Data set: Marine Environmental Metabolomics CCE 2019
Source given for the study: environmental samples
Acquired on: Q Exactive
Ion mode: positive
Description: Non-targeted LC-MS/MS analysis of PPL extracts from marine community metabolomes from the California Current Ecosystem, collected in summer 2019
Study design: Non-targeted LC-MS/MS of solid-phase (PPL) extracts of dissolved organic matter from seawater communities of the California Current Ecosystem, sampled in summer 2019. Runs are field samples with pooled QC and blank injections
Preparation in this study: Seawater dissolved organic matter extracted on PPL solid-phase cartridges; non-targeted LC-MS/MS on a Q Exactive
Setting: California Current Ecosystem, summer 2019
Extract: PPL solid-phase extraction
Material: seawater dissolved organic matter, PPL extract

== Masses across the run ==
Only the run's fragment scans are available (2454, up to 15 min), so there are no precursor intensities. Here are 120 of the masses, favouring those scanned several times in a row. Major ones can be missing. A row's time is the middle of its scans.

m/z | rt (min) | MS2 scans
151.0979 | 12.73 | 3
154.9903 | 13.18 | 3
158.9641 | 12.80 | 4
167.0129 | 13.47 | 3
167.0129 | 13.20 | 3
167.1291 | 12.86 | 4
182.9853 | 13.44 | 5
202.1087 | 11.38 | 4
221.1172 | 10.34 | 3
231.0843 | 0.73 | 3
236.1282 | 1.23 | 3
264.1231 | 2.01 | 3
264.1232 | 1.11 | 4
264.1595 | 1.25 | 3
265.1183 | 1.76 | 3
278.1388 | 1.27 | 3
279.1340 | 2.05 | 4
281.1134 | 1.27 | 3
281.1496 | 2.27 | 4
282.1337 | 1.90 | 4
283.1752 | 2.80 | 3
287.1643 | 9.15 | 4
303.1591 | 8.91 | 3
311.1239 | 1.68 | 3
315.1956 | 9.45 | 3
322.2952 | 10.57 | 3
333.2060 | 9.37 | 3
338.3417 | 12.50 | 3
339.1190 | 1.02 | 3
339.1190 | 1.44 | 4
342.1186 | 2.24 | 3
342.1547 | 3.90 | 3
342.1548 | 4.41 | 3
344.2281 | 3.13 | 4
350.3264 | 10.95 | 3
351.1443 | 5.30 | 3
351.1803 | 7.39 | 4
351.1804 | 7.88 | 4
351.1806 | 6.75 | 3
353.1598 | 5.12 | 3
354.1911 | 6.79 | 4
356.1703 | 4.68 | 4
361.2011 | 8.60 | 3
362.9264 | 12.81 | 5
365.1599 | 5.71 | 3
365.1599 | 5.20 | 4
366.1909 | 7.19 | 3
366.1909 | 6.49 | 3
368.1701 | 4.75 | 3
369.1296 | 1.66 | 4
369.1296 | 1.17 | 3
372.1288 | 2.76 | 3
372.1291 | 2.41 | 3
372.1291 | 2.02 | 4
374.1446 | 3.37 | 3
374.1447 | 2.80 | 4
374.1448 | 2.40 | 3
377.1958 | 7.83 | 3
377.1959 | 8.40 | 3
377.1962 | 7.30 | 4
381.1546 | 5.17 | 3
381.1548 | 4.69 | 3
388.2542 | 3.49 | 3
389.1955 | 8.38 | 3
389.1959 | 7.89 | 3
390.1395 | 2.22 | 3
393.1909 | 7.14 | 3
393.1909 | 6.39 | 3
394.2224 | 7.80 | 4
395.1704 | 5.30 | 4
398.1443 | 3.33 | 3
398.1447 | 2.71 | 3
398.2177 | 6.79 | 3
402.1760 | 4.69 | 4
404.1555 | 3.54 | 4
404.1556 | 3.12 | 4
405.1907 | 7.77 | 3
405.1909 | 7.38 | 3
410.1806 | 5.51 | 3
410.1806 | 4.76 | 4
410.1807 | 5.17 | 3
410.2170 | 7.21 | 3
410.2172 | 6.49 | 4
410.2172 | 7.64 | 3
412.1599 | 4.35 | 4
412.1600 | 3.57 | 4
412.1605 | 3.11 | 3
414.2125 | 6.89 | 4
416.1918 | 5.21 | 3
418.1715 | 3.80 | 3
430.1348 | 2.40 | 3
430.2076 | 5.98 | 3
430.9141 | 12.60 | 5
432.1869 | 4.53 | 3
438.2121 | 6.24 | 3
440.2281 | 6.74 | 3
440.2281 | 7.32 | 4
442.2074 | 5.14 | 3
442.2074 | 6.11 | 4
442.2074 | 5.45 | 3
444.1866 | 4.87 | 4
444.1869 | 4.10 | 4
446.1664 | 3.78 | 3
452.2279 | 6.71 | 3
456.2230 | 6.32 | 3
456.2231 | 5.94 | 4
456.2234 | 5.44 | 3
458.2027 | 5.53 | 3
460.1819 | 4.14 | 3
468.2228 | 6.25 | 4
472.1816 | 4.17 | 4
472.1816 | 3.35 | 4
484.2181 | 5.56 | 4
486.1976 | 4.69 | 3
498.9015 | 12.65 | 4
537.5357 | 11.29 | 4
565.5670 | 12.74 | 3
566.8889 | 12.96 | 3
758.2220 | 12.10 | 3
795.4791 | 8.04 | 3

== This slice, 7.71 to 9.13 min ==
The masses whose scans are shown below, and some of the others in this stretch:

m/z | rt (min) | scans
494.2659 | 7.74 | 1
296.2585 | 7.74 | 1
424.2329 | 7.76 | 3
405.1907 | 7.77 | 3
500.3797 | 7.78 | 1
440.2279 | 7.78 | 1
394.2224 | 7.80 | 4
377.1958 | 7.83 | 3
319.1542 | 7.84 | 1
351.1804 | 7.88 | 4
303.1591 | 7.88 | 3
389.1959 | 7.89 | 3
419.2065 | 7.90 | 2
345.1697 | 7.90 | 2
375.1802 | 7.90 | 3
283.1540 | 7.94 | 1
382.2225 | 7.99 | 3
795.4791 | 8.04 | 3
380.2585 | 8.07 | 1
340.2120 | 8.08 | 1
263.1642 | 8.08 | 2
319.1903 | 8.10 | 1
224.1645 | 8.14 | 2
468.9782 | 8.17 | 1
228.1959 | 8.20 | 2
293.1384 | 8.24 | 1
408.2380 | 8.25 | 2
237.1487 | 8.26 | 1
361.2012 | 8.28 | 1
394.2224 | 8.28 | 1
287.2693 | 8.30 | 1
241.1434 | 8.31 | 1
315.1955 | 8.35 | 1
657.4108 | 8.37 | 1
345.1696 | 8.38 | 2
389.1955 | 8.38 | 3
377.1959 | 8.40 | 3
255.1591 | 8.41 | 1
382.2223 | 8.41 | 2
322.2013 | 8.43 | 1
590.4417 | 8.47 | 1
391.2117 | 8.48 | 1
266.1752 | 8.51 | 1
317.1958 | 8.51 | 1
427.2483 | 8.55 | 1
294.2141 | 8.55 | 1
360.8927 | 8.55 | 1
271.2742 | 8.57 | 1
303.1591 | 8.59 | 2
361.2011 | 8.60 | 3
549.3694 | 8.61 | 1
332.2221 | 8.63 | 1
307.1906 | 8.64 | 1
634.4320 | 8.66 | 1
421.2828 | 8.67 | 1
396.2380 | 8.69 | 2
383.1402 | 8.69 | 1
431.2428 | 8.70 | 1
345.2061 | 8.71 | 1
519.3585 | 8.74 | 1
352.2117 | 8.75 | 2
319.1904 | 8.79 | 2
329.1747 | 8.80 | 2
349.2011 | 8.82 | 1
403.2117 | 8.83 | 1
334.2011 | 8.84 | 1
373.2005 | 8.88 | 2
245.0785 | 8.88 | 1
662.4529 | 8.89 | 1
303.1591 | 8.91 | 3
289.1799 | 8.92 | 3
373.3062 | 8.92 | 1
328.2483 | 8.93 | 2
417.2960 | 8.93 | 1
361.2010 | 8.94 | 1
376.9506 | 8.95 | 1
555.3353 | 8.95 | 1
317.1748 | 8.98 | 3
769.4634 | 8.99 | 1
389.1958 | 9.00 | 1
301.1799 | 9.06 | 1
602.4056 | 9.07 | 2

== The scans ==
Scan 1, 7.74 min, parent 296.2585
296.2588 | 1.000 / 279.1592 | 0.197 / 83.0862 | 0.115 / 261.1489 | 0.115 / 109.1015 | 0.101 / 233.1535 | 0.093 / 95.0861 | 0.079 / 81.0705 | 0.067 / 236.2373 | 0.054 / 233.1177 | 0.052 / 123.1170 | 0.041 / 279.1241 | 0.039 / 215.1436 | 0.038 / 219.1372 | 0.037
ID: Tentative composition C18H34NO2+. This spectrum alone may not be enough to confirm it.

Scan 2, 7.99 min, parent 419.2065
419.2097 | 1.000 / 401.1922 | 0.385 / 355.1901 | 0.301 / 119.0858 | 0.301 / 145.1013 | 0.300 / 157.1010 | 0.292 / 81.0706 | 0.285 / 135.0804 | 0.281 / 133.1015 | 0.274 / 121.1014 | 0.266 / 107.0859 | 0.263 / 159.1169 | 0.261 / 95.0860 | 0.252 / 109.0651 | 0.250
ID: Likely formula C23H30O7 ([M+H]+, ion C23H31O7+). (p = 0.71).
Peak assignments:
  419.2097: C23H31O7+ precursor
  159.1169: C12H15+
  157.1010: C12H13+
  135.0804: C9H11O+
  133.1015: C10H13+
  121.1014: C9H13+
  119.0858: C9H11+
  109.0651: C7H9O+
  107.0859: C8H11+
  95.0860: C7H11+
  81.0706: C6H9+

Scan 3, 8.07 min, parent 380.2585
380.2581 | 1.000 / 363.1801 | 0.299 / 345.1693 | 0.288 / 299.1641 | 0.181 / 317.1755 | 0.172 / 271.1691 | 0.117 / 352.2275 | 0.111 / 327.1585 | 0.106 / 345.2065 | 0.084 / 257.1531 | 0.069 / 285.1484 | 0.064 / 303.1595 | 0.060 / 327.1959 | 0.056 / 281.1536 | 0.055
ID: Mass differences fit C2H4 to 352.2275.

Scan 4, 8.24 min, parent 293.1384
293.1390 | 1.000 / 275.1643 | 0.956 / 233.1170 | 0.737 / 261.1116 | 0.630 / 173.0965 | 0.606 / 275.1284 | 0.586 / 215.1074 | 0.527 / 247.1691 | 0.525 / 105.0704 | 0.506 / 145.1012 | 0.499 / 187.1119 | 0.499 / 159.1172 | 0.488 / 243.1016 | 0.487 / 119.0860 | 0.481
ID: Composition C16H21O5+; not identified further. (p = 1.00).
Peak assignments:
  293.1390: C16H21O5+ precursor
  275.1284: C16H19O4+
  243.1016: C15H15O3+
  215.1074: C14H15O2+
  187.1119: C13H15O+
  173.0965: C12H13O+
  159.1172: C12H15+
  119.0860: C9H11+
  105.0704: C8H9+

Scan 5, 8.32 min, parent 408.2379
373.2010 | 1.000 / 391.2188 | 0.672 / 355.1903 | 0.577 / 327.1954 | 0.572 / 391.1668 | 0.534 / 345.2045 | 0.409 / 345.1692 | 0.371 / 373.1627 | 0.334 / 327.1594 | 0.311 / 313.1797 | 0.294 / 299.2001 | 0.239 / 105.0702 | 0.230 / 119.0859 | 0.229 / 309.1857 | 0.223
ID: Likely formula C22H30O6 ([M+NH4]+, ion C22H34NO6+).

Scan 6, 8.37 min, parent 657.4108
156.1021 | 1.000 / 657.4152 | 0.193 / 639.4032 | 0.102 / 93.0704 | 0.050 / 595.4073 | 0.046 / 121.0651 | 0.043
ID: Tentative composition C37H57N2O8+. (p = 0.54).
Peak assignments:
  657.4152: C37H57N2O8+ precursor
  639.4032: C37H55N2O7+
  156.1021: C8H14NO2+
  121.0651: C8H9O+
  93.0704: C7H9+

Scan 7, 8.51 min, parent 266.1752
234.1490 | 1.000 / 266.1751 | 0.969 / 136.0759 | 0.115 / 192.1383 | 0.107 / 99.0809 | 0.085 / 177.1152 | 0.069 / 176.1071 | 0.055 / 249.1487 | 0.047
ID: Composition C15H24NO3+; not identified further. (p = 1.00).
Peak assignments:
  266.1751: C15H24NO3+ precursor
  249.1487: C15H21O3+
  234.1490: C14H20NO2+
  192.1383: C12H18NO+
  176.1071: C11H14NO+
  136.0759: C8H10NO+
  99.0809: C6H11O+

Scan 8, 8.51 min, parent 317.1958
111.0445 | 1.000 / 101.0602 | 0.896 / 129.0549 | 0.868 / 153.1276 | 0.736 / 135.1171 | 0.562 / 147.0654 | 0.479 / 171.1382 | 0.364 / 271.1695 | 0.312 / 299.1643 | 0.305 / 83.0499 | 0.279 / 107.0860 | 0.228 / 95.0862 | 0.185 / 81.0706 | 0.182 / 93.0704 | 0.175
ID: Likely formula C16H28O6 ([M+H]+, ion C16H29O6+). (p = 0.96).
Peak assignments:
  171.1382: C10H19O2+
  153.1276: C10H17O+
  147.0654: C6H11O4+
  135.1171: C10H15+
  129.0549: C6H9O3+
  111.0445: C6H7O2+
  107.0860: C8H11+
  101.0602: C5H9O2+
  95.0862: C7H11+
  93.0704: C7H9+
  83.0499: C5H7O+
  81.0706: C6H9+

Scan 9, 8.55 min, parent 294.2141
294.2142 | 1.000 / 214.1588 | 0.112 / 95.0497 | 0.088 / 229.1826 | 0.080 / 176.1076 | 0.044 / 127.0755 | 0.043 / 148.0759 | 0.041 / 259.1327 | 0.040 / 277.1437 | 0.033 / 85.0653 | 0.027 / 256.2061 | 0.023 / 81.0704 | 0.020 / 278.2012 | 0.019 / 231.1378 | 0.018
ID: Small ions: 127.0755 C7H11O2+, 85.0653 C5H9O+, 81.0704 C6H9+.

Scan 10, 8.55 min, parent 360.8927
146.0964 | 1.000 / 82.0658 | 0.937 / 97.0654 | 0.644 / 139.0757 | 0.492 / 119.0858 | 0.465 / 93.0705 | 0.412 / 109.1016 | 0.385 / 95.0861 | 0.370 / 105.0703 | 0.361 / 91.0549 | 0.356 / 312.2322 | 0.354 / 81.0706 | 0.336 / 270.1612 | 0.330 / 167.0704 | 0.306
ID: Small ions: 119.0858 C9H11+, 109.1016 C8H13+, 105.0703 C8H9+, 97.0654 C6H9O+, 95.0861 C7H11+, 93.0705 C7H9+, 91.0549 C7H7+, 82.0658 C5H8N+, 81.0706 C6H9+. Often a marker: 91.0549 (benzyl or tropylium); isomers are possible.

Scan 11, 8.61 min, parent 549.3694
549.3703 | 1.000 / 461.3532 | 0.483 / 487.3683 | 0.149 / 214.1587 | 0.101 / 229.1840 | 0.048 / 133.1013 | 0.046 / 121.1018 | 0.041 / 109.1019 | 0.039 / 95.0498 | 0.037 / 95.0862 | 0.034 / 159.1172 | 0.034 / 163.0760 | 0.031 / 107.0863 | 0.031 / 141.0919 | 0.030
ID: Small ions: 159.1172 C12H15+, 141.0919 C8H13O2+, 133.1013 C10H13+, 121.1018 C9H13+, 109.1019 C8H13+, 107.0863 C8H11+, 95.0862 C7H11+, 95.0498 C6H7O+. Formula candidates: C34H49N2O4+, score 0.33.

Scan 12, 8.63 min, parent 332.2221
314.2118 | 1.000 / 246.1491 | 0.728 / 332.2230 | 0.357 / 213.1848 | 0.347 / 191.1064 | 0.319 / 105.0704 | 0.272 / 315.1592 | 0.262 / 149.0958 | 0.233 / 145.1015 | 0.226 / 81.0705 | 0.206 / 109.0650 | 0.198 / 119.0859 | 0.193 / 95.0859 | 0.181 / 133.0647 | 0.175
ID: Composition C20H30NO3+; not identified further. (p = 1.00).
Peak assignments:
  332.2230: C20H30NO3+ precursor
  314.2118: C20H28NO2+
  246.1491: C15H20NO2+
  213.1848: C13H25O2+
  191.1064: C12H15O2+
  149.0958: C10H13O+
  133.0647: C9H9O+
  119.0859: C9H11+
  109.0650: C7H9O+
  105.0704: C8H9+
  95.0859: C7H11+
  81.0705: C6H9+

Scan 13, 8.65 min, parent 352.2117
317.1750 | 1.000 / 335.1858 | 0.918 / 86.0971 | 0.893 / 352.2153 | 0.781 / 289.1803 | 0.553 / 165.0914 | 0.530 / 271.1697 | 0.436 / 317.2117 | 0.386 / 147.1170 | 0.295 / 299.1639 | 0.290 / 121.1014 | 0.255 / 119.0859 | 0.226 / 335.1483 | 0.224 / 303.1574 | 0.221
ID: Mass differences fit NH3 to 335.1858, H2O + NH3 to 317.1750. Formula candidates: C19H30NO5+, score 0.86. If C19H30NO5+: fragment formulas: 335.1858 C19H27O5+, 317.1750 C19H25O4+, 289.1803 C18H25O3+, 271.1697 C18H23O2+, 165.0914 C10H13O2+, 147.1170 C11H15+, 121.1014 C9H13+, 119.0859 C9H11+.

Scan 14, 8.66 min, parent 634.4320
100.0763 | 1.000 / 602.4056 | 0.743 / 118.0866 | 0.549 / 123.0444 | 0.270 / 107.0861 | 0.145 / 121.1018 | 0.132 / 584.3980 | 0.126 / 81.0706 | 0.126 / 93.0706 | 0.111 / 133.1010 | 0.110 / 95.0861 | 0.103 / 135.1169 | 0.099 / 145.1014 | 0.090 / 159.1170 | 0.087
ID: Likely formula C36H59NO8 ([M+H]+, ion C36H60NO8+). (p = 0.79).
Peak assignments:
  602.4056: C35H56NO7+
  584.3980: C35H54NO6+
  159.1170: C12H15+
  135.1169: C10H15+
  133.1010: C10H13+
  123.0444: C7H7O2+
  121.1018: C9H13+
  118.0866: C5H12NO2+
  107.0861: C8H11+
  100.0763: C5H10NO+
  95.0861: C7H11+
  93.0706: C7H9+
  81.0706: C6H9+

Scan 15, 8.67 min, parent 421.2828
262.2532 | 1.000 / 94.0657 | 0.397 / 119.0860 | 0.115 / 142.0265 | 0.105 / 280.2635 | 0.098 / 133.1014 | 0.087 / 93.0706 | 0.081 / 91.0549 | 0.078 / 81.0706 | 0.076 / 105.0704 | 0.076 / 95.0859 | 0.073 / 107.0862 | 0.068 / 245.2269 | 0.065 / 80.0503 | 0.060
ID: Likely formula C20H41N2O5P ([M+H]+, ion C20H42N2O5P+). (p = 0.96). Class: Organic phosphoric acids and derivatives.
Chance of each structure for C20H41N2O5P [M+H]+:
  CCCCCCCCCC=CCCC=CC(O)C(N)COP(=O)(O)OCCN (in silico) (0.16)
  none of these (0.84)
Peak assignments:
  262.2532: C18H32N+
  245.2269: C18H29+
  142.0265: C2H9NO4P+
  133.1014: C10H13+
  119.0860: C9H11+
  107.0862: C8H11+
  105.0704: C8H9+
  95.0859: C7H11+
  94.0657: C6H8N+
  93.0706: C7H9+
  91.0549: C7H7+
  81.0706: C6H9+
  80.0503: C5H6N+

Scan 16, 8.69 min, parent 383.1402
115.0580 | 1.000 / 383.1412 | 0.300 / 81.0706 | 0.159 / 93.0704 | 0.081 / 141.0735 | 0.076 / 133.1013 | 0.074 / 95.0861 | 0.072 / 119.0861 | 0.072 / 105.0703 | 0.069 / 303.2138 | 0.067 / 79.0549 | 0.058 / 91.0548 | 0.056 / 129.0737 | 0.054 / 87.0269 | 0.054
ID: Small ions: 133.1013 C10H13+, 119.0861 C9H11+, 105.0703 C8H9+, 95.0861 C7H11+, 93.0704 C7H9+, 91.0548 C7H7+, 81.0706 C6H9+, 79.0549 C6H7+. Formula candidates: C19H24N2NaO3S+, score 0.10.

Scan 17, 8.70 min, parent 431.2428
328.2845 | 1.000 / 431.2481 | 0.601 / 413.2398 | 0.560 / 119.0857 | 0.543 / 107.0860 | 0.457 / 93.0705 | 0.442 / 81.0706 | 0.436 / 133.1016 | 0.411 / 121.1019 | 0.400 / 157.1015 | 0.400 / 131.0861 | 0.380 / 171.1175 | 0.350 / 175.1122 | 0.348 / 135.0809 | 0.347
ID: Likely formula C25H34O6 ([M+H]+, ion C25H35O6+). (p = 0.83).
Peak assignments:
  431.2481: C25H35O6+ precursor
  175.1122: C12H15O+
  171.1175: C13H15+
  157.1015: C12H13+
  135.0809: C9H11O+
  133.1016: C10H13+
  131.0861: C10H11+
  121.1019: C9H13+
  119.0857: C9H11+
  107.0860: C8H11+
  93.0705: C7H9+
  81.0706: C6H9+

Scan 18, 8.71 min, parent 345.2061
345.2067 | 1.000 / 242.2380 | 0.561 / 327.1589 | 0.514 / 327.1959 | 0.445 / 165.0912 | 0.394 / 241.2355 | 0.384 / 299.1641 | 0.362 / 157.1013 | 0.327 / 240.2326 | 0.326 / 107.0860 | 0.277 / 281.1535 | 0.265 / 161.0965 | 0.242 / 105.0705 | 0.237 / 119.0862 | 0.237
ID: Composition C21H29O4+; not identified further. (p = 1.00).
Peak assignments:
  345.2067: C21H29O4+ precursor
  327.1959: C21H27O3+
  165.0912: C10H13O2+
  161.0965: C11H13O+
  157.1013: C12H13+
  119.0862: C9H11+
  107.0860: C8H11+
  105.0705: C8H9+

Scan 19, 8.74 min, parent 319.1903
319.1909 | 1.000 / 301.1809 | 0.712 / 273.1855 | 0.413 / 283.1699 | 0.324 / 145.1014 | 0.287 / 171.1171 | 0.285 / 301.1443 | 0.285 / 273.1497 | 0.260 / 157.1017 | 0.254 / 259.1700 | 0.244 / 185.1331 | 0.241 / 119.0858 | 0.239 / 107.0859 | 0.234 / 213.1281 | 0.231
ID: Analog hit: parthenolide | C=C1C(=O)OC2C1CCC(C)=CCCC1(C)OC21 | [M+H]+ | delta +70.0419 | +C4H6O. (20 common, 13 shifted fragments) Likely C19H26O4, observed as [M+H]+. The formula is firmer than the structure.
Peak assignments:
  319.1909: C19H27O4+ precursor
  301.1809: C19H25O3+
  283.1699: C19H23O2+
  273.1855: C18H25O2+
  273.1497: C17H21O3+
  259.1700: C17H23O2+
  213.1281: C15H17O+
  185.1331: C14H17+
  171.1171: C13H15+
  157.1017: C12H13+
  119.0858: C9H11+
  107.0859: C8H11+

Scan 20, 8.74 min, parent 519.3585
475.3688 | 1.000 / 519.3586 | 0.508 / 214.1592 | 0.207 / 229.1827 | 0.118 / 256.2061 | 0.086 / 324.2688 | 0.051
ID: Likely formula C33H46N2O3 ([M+H]+, ion C33H47N2O3+). (p = 0.73).
Peak assignments:
  519.3586: C33H47N2O3+ precursor
  475.3688: C32H47N2O+
  256.2061: C18H26N+
  229.1827: C16H23N+•
  214.1592: C15H20N+

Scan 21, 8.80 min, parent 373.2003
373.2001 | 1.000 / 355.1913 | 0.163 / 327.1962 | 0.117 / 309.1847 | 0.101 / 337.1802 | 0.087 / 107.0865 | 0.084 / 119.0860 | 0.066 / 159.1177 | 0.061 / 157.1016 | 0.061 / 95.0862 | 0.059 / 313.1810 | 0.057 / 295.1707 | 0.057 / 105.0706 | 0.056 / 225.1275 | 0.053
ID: Composition C22H29O5+; not identified further. (p = 1.00).
Peak assignments:
  373.2001: C22H29O5+ precursor
  355.1913: C22H27O4+
  337.1802: C22H25O3+
  327.1962: C21H27O3+
  313.1810: C20H25O3+
  295.1707: C20H23O2+
  225.1275: C16H17O+
  159.1177: C12H15+
  157.1016: C12H13+
  119.0860: C9H11+
  107.0865: C8H11+
  105.0706: C8H9+
  95.0862: C7H11+

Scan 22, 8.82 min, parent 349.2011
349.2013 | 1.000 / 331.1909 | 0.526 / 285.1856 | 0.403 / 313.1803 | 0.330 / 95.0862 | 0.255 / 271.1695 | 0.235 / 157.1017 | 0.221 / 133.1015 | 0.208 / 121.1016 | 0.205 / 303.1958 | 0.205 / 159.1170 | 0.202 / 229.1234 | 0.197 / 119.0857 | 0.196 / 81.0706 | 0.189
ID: Likely formula C20H28O5 ([M+H]+, ion C20H29O5+). (p = 0.77).
Peak assignments:
  349.2013: C20H29O5+ precursor
  331.1909: C20H27O4+
  313.1803: C20H25O3+
  303.1958: C19H27O3+
  285.1856: C19H25O2+
  271.1695: C18H23O2+
  229.1234: C15H17O2+
  159.1170: C12H15+
  157.1017: C12H13+
  133.1015: C10H13+
  121.1016: C9H13+
  119.0857: C9H11+
  95.0862: C7H11+
  81.0706: C6H9+

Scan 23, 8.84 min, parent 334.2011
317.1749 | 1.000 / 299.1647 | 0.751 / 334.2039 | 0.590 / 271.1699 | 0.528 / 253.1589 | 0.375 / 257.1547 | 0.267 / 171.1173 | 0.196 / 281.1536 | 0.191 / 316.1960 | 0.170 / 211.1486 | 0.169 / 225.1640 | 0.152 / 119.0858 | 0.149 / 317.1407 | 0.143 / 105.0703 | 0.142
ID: Likely formula C19H24O4 ([M+NH4]+, ion C19H28NO4+). (p = 0.95).
Peak assignments:
  334.2039: C19H28NO4+ precursor
  299.1647: C19H23O3+
  271.1699: C18H23O2+
  257.1547: C17H21O2+
  253.1589: C18H21O+
  225.1640: C17H21+
  211.1486: C16H19+
  171.1173: C13H15+
  119.0858: C9H11+
  105.0703: C8H9+

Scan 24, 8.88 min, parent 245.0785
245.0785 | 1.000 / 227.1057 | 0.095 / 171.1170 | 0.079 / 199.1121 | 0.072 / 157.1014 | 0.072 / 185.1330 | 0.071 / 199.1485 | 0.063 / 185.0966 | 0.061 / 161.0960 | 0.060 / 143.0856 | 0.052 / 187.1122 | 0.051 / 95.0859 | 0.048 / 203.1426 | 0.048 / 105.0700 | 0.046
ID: Tentative composition C12H14NaO4+.

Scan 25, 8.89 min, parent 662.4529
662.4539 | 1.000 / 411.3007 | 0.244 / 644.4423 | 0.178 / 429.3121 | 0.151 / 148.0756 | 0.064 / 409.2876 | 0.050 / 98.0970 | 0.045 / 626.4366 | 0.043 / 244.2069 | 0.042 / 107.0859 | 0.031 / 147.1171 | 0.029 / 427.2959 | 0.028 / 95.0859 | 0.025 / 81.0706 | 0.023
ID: Tentative composition C40H60N3O5+. (p = 0.81).
Peak assignments:
  662.4539: C40H60N3O5+ precursor
  429.3121: C26H41N2O3+
  427.2959: C26H39N2O3+
  409.2876: C26H37N2O2+
  244.2069: C17H26N+
  148.0756: C9H10NO+
  147.1171: C11H15+
  107.0859: C8H11+
  98.0970: C6H12N+
  95.0859: C7H11+
  81.0706: C6H9+

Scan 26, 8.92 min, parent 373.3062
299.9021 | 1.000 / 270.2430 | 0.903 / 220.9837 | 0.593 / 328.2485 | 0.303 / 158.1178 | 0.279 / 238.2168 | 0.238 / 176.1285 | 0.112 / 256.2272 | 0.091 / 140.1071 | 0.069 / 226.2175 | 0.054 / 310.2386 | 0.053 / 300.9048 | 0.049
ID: Composition C20H41N2O4+; not identified further. A better scan would help confirm this. (p = 0.95).
Peak assignments:
  328.2485: C18H34NO4+
  310.2386: C18H32NO3+
  270.2430: C16H32NO2+
  256.2272: C15H30NO2+
  238.2168: C15H28NO+
  226.2175: C14H28NO+
  176.1285: C8H18NO3+
  158.1178: C8H16NO2+
  140.1071: C8H14NO+

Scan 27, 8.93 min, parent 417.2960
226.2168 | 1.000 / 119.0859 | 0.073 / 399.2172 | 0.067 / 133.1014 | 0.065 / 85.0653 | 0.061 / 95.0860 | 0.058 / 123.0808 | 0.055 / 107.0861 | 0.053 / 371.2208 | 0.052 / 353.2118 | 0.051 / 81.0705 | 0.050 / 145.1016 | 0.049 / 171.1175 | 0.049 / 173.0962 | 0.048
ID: Small ions: 133.1014 C10H13+, 123.0808 C8H11O+, 119.0859 C9H11+, 107.0861 C8H11+, 95.0860 C7H11+, 85.0653 C5H9O+. Formula candidates: C21H41N2O6+, score 0.45.

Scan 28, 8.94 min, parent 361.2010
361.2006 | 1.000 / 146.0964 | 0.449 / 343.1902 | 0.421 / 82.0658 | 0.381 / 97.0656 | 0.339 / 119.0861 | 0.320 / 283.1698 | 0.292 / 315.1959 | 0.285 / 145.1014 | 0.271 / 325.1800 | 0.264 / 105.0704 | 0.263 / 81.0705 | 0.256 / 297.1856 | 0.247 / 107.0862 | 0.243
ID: Composition C21H29O5+; not identified further. (p = 1.00).
Peak assignments:
  361.2006: C21H29O5+ precursor
  315.1959: C20H27O3+
  297.1856: C20H25O2+
  283.1698: C19H23O2+
  119.0861: C9H11+
  107.0862: C8H11+
  105.0704: C8H9+
  97.0656: C6H9O+
  81.0705: C6H9+

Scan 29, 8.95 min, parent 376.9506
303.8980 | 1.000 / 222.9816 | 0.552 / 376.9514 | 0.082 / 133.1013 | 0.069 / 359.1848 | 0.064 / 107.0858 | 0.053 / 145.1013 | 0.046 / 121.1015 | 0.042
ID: Small ions: 133.1013 C10H13+, 107.0858 C8H11+.

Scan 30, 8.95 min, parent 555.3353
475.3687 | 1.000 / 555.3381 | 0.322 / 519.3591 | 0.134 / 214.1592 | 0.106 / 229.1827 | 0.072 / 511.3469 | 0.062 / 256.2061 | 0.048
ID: Formula candidates: C33H48ClN2O3+, score 0.11.

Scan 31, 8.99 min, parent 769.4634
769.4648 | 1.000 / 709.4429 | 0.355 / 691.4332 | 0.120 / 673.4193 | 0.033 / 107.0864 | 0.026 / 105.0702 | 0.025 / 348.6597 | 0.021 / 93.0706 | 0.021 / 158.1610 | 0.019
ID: Small ions: 105.0702 C8H9+, 93.0706 C7H9+.

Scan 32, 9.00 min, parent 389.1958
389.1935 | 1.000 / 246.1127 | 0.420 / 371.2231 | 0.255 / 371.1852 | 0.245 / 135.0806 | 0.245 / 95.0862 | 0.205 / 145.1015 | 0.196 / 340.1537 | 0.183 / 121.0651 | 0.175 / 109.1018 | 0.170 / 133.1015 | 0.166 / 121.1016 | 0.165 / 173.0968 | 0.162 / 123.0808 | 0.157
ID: Small ions: 135.0806 C9H11O+, 133.1015 C10H13+, 123.0808 C8H11O+, 121.1016 C9H13+, 121.0651 C8H9O+, 109.1018 C8H13+, 95.0862 C7H11+.

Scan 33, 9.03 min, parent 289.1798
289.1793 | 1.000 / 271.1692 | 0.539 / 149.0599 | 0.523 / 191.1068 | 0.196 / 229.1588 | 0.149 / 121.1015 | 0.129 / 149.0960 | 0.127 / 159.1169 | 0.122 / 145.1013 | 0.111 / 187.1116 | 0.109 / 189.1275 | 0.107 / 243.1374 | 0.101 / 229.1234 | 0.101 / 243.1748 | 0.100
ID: Likely formula C18H24O3 ([M+H]+, ion C18H25O3+). (p = 0.87).
Peak assignments:
  289.1793: C18H25O3+ precursor
  243.1748: C17H23O+
  229.1588: C16H21O+
  229.1234: C15H17O2+
  191.1068: C12H15O2+
  189.1275: C13H17O+
  187.1116: C13H15O+
  159.1169: C12H15+
  149.0960: C10H13O+
  149.0599: C9H9O2+
  121.1015: C9H13+

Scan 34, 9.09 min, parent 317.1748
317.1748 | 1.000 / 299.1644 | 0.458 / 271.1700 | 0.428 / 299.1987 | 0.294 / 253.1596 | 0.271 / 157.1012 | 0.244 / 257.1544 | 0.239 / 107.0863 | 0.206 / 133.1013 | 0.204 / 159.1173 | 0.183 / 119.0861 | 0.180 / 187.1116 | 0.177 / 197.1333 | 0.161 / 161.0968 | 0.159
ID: Likely formula C19H24O4 ([M+H]+, ion C19H25O4+). (p = 0.73).
Peak assignments:
  317.1748: C19H25O4+ precursor
  299.1644: C19H23O3+
  271.1700: C18H23O2+
  257.1544: C17H21O2+
  253.1596: C18H21O+
  197.1333: C15H17+
  187.1116: C13H15O+
  161.0968: C11H13O+
  159.1173: C12H15+
  157.1012: C12H13+
  133.1013: C10H13+
  119.0861: C9H11+
  107.0863: C8H11+

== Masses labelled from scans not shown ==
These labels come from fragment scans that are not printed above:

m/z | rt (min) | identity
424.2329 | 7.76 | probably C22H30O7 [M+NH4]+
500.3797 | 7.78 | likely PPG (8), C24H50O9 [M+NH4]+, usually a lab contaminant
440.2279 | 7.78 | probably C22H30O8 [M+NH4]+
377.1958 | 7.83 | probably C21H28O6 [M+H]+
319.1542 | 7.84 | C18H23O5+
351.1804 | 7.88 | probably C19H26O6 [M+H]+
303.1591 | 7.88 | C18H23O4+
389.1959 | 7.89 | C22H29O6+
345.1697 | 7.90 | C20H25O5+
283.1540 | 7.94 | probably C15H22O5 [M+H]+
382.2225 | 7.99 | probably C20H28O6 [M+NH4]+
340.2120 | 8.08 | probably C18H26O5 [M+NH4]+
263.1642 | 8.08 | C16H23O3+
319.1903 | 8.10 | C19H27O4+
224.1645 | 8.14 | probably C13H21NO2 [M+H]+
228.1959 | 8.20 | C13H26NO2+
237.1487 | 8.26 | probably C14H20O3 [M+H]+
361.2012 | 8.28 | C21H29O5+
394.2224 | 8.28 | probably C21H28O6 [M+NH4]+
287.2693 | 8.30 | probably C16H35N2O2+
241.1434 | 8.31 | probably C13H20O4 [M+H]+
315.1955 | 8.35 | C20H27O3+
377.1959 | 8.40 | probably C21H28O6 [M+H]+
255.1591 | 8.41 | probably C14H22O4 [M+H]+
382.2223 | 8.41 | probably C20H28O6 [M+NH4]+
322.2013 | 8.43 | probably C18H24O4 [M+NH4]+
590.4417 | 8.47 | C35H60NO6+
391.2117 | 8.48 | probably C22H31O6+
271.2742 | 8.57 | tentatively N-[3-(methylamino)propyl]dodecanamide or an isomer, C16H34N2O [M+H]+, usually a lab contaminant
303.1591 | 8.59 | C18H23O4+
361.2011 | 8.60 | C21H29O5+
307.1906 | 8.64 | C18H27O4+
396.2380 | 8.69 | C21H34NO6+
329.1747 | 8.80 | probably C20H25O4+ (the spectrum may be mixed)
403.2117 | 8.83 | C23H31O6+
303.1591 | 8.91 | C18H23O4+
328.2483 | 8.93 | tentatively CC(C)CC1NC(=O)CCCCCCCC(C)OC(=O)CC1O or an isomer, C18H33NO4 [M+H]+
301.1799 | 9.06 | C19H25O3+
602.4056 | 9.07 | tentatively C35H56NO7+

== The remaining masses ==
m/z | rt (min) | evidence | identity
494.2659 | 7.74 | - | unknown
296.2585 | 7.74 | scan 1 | tentatively C18H34NO2+
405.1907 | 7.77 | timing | probably [M+H-H2O]+ of the molecule that gives 440.2279 (C22H30O8)
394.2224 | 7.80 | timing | probably [M+NH4]+ of the molecule that gives 377.1958 (C21H28O6)
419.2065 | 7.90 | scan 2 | probably C23H30O7 [M+H]+
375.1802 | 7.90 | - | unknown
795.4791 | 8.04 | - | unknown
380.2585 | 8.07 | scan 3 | unknown
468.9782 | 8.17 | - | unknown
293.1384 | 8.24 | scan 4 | C16H21O5+
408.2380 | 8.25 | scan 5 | probably C22H30O6 [M+NH4]+
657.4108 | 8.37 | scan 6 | tentatively C37H57N2O8+
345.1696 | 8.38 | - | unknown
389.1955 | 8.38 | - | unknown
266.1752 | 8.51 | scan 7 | C15H24NO3+
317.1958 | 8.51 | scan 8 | probably C16H28O6 [M+H]+
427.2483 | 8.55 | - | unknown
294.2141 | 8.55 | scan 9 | unknown
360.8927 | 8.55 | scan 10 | unknown
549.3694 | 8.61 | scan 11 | unknown
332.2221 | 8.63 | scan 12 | C20H30NO3+
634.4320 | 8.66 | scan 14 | probably C36H59NO8 [M+H]+
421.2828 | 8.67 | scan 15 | probably C20H41N2O5P [M+H]+
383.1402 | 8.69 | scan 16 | unknown
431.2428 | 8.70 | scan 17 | probably C25H34O6 [M+H]+
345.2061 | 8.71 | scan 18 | C21H29O4+
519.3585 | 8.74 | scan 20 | probably C33H46N2O3 [M+H]+
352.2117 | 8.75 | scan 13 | unknown
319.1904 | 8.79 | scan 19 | probably C19H26O4 [M+H]+
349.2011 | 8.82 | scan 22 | probably C20H28O5 [M+H]+
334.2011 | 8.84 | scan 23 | probably C19H24O4 [M+NH4]+
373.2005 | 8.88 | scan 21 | C22H29O5+
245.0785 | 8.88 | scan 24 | tentatively C12H14NaO4+
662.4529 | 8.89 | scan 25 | tentatively C40H60N3O5+
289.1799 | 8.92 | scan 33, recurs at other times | probably C18H24O3 [M+H]+ (perhaps background, or a peak's tail)
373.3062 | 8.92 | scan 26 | probably C20H41N2O4+
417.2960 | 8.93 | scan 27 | unknown
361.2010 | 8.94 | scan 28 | C21H29O5+
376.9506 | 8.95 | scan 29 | unknown
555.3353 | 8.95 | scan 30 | unknown
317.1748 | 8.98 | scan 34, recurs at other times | probably C19H24O4 [M+H]+ (perhaps background, or a peak's tail)
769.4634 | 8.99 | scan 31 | unknown
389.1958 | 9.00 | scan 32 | unknown

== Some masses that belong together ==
- At 7.78 min, 2 masses probably come from one molecule, C22H30O8: 440.2279 [M+NH4]+ and 405.1907 [M+H-H2O]+.
- At 7.83 min, 2 masses probably come from one molecule, C21H28O6: 377.1958 [M+H]+ and 394.2224 [M+NH4]+.